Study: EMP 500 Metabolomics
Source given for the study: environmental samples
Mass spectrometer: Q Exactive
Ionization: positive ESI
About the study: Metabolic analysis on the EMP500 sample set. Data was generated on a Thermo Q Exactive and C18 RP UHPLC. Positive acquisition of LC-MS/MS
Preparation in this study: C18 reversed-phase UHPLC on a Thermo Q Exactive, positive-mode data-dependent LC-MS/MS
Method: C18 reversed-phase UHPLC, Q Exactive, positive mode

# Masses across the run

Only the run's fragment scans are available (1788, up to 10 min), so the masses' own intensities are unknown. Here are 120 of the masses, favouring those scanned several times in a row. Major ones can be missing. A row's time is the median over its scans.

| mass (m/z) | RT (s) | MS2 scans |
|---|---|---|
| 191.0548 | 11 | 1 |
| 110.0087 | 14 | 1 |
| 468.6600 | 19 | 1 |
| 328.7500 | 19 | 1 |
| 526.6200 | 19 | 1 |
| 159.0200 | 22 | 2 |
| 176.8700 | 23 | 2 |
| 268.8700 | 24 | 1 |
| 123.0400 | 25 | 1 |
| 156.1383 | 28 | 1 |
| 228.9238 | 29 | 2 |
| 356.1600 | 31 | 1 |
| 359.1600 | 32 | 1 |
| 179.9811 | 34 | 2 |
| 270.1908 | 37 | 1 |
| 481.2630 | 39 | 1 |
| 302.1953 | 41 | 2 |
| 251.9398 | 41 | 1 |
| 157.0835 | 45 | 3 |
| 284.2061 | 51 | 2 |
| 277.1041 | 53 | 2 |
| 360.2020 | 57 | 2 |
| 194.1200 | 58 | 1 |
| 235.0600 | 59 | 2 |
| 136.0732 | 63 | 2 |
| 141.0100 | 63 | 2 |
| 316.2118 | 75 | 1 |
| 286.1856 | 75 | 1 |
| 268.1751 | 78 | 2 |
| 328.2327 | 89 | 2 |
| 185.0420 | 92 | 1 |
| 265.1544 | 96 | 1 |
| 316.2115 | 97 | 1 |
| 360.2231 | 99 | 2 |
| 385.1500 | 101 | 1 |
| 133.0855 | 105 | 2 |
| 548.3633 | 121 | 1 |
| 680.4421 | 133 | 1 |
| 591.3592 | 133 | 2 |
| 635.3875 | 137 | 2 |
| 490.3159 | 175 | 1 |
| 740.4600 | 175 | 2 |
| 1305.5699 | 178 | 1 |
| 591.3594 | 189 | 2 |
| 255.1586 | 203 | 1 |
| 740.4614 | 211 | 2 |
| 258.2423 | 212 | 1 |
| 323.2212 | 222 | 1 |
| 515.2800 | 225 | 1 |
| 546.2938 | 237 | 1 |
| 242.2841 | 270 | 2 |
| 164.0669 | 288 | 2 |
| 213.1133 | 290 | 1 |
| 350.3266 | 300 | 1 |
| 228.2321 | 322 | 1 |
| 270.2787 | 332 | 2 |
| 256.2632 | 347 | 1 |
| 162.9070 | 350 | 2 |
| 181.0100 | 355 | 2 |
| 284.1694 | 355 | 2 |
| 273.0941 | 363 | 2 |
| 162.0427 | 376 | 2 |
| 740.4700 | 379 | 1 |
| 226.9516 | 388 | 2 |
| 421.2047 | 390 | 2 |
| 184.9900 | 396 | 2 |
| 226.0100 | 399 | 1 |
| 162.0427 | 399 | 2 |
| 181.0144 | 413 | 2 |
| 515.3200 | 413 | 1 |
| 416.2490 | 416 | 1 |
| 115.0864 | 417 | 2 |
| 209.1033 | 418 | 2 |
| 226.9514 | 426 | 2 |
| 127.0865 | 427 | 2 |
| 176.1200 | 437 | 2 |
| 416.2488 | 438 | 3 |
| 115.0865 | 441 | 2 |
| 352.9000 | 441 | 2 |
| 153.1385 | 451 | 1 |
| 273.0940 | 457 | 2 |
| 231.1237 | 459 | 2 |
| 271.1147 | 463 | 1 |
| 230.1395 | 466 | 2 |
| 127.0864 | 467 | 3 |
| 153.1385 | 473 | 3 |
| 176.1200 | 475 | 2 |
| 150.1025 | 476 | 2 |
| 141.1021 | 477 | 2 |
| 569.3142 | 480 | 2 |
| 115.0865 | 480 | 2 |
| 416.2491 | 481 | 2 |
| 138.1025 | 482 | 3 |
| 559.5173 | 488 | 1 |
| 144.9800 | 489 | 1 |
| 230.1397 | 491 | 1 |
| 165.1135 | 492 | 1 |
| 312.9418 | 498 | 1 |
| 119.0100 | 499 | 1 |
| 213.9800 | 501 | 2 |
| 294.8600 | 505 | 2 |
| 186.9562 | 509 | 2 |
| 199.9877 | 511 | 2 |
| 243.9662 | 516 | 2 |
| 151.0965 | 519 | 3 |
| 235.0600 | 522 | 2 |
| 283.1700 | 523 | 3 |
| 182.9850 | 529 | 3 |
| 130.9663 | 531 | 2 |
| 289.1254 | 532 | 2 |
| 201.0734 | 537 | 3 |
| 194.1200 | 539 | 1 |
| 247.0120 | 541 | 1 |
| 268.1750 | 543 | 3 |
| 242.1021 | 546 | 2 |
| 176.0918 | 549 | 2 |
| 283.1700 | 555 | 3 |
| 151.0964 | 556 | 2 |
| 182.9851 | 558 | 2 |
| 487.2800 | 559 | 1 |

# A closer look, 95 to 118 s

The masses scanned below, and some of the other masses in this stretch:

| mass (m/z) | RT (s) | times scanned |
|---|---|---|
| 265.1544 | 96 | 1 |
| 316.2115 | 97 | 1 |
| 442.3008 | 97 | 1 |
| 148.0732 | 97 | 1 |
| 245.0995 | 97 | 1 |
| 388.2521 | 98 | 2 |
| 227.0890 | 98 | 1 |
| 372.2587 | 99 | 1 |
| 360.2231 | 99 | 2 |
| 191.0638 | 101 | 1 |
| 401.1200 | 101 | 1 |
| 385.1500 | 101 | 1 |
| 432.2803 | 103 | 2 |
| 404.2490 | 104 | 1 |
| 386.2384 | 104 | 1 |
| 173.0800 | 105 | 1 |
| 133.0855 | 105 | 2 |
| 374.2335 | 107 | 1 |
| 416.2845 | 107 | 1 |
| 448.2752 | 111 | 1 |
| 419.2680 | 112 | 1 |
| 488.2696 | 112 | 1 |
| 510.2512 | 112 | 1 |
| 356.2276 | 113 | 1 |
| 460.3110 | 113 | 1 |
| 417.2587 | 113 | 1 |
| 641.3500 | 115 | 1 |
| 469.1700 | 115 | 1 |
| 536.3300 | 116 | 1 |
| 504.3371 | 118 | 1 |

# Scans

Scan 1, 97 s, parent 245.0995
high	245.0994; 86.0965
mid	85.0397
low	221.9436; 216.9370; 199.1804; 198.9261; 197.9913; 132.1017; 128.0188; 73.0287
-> Fragments with one fitting formula: 86.0965 C5H12N+, 85.0397 C3H5N2O+. Often a marker: 86.0965 (leucine or isoleucine immonium); isomers are possible. No confident formula. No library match.

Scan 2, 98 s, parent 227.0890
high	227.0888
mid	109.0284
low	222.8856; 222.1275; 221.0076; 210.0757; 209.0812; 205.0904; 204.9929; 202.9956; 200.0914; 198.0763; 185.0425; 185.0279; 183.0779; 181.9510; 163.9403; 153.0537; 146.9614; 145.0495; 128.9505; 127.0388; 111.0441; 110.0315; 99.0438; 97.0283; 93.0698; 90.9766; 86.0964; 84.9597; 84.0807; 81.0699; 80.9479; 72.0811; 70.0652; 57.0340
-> Neutral losses: C3H6 to 185.0425. Fragments with one fitting formula: 145.0495 C6H9O4+, 99.0438 C5H7O2+, 84.0807 C5H10N+, 81.0699 C6H9+, 72.0811 C4H10N+, 70.0652 C4H8N+, 57.0340 C3H5O+. No confident formula. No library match.

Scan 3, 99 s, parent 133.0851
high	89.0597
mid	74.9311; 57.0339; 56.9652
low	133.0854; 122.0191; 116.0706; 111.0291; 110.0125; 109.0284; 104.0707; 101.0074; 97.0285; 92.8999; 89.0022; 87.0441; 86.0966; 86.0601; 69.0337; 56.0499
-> Fragments with one fitting formula: 89.0597 C4H9O2+, 57.0339 C3H5O+. Often a marker: 89.0597 (polyethylene glycol unit); isomers are possible. No confident formula. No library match.

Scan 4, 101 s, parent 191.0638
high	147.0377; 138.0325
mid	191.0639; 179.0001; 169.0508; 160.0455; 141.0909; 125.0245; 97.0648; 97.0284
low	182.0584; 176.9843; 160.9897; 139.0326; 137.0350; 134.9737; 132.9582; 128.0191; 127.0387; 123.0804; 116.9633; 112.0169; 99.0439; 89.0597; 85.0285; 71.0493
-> No confident formula. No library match.

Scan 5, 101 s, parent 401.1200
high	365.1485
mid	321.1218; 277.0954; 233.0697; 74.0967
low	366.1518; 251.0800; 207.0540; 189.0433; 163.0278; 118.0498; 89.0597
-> Fragments with one fitting formula: 89.0597 C4H9O2+, 74.0967 C4H12N+. No confident formula. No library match.

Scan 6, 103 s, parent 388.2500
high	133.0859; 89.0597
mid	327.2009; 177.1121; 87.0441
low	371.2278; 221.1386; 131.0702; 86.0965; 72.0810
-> Fragments with one fitting formula: 89.0597 C4H9O2+, 87.0441 C4H7O2+, 86.0965 C5H12N+. Often a marker: 89.0597 (polyethylene glycol unit); isomers are possible. Tentative formulas, best first: C20H38NO4S+, score 0.12. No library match.

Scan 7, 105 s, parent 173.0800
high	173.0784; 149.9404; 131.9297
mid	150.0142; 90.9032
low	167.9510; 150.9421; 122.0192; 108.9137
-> Tentative composition C8H13O4+. A better scan would help confirm this. Much of the strong signal is not assigned to this ion.

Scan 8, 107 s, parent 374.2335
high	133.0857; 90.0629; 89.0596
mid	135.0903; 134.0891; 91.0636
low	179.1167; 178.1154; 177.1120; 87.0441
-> Fragments with one fitting formula: 89.0596 C4H9O2+. Often a marker: 89.0596 (polyethylene glycol unit); isomers are possible. No confident formula. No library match.

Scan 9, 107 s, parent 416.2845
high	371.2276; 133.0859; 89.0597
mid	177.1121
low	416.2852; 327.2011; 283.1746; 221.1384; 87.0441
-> Likely formula C18H38O9 ([M+NH4]+, ion C18H42NO9+). Estimated probability 0.84. Likely class: Organooxygen compounds.
Peak assignments: 416.2852 C18H42NO9+ (precursor); 371.2276 C16H35O9+; 89.0597 C4H9O2+
Chance of each structure for C18H38O9 [M+NH4]+: 3,6,9,12,15,18,21,24-octaoxahexacosan-1-ol, CCOCCOCCOCCOCCOCCOCCOCCOCCO, p=0.41; not listed, p=0.59

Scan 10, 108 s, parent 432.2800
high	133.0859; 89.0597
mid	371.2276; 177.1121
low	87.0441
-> [M+NH4]+ of C18H38O10, probably Nonaethylene glycol, OCCOCCOCCOCCOCCOCCOCCOCCOCCO. Estimated probability 0.86. Likely class: Organooxygen compounds.
Peak assignments: 371.2276 C16H35O9+ (piece *OCCOCCOCCOCCOCCOCCOCCOCCO); 89.0597 C4H9O2+ (piece *CCOCCO)
Chance of each structure for C18H38O10 [M+NH4]+: Nonaethylene glycol, OCCOCCOCCOCCOCCOCCOCCOCCOCCO, p=0.86; not listed, p=0.14

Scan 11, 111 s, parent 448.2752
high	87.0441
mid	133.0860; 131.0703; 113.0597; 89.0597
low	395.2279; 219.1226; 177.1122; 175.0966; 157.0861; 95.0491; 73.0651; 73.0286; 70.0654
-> Tentative composition C18H42NO11+. Estimated probability 0.66.
Peak assignments: 395.2279 C18H35O9+; 219.1226 C10H19O5+; 175.0966 C8H15O4+; 131.0703 C6H11O3+; 113.0597 C6H9O2+; 95.0491 C6H7O+; 89.0597 C4H9O2+; 87.0441 C4H7O2+; 73.0286 C3H5O2+

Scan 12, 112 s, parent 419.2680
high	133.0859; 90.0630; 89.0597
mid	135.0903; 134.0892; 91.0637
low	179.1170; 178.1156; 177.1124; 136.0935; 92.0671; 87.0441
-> Likely formula C17H36O10 ([M+NH4]+, ion C17H40NO10+). What was isolated is the M+1 isotope of that ion. Estimated probability 0.71.

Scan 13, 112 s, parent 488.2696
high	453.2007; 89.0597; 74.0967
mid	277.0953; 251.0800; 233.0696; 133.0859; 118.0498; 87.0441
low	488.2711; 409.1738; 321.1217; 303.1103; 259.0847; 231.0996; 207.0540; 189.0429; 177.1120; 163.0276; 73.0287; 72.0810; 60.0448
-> Tentative composition C20H42NO12+. Estimated probability 0.78.
Peak assignments: 488.2711 C20H42NO12+ (precursor); 118.0498 C4H8NO3+; 89.0597 C4H9O2+; 87.0441 C4H7O2+; 74.0967 C4H12N+; 73.0287 C3H5O2+; 72.0810 C4H10N+

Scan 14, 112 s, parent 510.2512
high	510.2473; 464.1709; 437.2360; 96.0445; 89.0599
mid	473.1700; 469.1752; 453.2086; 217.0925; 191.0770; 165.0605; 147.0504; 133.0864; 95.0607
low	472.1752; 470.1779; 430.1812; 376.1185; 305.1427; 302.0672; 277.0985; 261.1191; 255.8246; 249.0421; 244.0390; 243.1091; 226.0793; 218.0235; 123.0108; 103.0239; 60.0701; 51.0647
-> Fragments with one fitting formula: 96.0445 C5H6NO+, 95.0607 C5H7N2+, 89.0599 C4H9O2+. Often a marker: 89.0599 (polyethylene glycol unit); isomers are possible. No confident formula. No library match.

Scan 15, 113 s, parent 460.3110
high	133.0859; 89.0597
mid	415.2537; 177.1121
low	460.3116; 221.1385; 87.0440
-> [M+NH4]+ of C20H42O10; best candidate, uncertain: PEG-10EO, CCOCCOCCOCCOCCOCCOCCOCCOCCOCCO. Estimated probability 0.55. Likely class: Organooxygen compounds.
Peak assignments: 460.3116 C20H46NO10+ (precursor); 415.2537 C18H39O10+; 221.1385 C10H21O5+; 89.0597 C4H9O2+; 87.0440 C4H7O2+
Chance of each structure for C20H42O10 [M+NH4]+: PEG-10EO, CCOCCOCCOCCOCCOCCOCCOCCOCCOCCO, p=0.55; not listed, p=0.45

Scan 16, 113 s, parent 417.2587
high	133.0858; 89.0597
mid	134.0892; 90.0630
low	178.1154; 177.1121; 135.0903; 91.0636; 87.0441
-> [M+H]+ of C18H38O10, probably Nonaethylene glycol, OCCOCCOCCOCCOCCOCCOCCOCCOCCO. What was isolated is the M+2 isotope of that ion. Estimated probability 0.79.

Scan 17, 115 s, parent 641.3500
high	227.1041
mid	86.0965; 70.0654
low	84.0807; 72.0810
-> Fragments with one fitting formula: 86.0965 C5H12N+, 70.0654 C4H8N+. No confident formula. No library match.

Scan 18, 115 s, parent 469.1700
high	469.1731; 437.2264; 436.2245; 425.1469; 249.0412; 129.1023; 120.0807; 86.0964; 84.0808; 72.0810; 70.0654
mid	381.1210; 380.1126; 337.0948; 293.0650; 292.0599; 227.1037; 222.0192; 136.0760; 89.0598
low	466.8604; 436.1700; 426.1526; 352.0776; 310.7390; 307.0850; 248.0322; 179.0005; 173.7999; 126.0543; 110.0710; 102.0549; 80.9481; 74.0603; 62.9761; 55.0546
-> Fragments with one fitting formula: 136.0760 C8H10NO+, 129.1023 C6H13N2O+, 120.0807 C8H10N+, 110.0710 C5H8N3+, 102.0549 C4H8NO2+, 89.0598 C4H9O2+, 86.0964 C5H12N+, 84.0808 C5H10N+, 74.0603 C3H8NO+, 72.0810 C4H10N+, 70.0654 C4H8N+. Often a marker: 120.0807 (phenylalanine immonium), 89.0598 (polyethylene glycol unit), 86.0964 (leucine or isoleucine immonium); isomers are possible. No confident formula. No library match.

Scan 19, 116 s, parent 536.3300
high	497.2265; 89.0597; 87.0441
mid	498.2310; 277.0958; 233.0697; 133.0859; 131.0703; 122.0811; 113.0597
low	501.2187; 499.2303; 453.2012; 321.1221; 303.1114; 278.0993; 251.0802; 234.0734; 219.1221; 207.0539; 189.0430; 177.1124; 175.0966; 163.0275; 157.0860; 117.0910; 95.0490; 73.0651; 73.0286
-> Likely formula C22H46O13 ([M+NH4]+, ion C22H50NO13+). Estimated probability 0.79.
Peak assignments: 219.1221 C10H19O5+; 175.0966 C8H15O4+; 157.0860 C8H13O3+; 131.0703 C6H11O3+; 117.0910 C6H13O2+; 113.0597 C6H9O2+; 95.0490 C6H7O+; 89.0597 C4H9O2+; 87.0441 C4H7O2+; 73.0286 C3H5O2+

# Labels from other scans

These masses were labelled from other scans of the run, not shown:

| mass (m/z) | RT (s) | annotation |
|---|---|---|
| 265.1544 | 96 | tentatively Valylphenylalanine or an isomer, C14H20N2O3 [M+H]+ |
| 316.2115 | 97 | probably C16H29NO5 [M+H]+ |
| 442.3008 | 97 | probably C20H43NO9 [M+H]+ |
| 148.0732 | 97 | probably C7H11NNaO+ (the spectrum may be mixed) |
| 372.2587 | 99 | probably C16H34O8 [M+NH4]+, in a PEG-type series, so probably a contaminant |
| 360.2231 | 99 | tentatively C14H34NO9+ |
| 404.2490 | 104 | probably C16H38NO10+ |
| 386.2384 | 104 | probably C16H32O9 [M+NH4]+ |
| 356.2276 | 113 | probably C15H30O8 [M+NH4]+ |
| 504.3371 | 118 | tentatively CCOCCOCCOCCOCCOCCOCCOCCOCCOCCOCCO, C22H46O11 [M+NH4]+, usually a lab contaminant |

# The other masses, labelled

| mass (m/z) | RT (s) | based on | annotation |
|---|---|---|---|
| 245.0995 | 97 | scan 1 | unlabelled |
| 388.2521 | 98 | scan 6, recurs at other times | unlabelled (perhaps background, or a peak's tail) |
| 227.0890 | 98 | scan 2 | unlabelled |
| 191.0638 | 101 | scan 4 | unlabelled |
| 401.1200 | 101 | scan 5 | unlabelled |
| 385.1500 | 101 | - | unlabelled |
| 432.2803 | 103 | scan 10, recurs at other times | likely Nonaethylene glycol, C18H38O10 [M+NH4]+, usually a lab contaminant (perhaps background, or a peak's tail) |
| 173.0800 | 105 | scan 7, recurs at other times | tentatively C8H13O4+ (the spectrum may be mixed) (perhaps background, or a peak's tail) |
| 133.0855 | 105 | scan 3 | unlabelled |
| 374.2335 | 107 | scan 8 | unlabelled |
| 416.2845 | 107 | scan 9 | probably C18H38O9 [M+NH4]+, in a PEG-type series, so probably a contaminant |
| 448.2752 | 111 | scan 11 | tentatively C18H42NO11+ |
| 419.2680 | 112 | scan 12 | perhaps an isotope peak of C17H40NO10+ |
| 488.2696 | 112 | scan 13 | tentatively C20H42NO12+ |
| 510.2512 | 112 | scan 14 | unlabelled |
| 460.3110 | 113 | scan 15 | tentatively PEG-10EO, C20H42O10 [M+NH4]+, usually a lab contaminant |
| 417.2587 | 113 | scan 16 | perhaps an isotope peak of C18H39O10+ |
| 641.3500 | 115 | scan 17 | unlabelled |
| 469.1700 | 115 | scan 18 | unlabelled |
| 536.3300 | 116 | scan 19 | probably C22H46O13 [M+NH4]+ |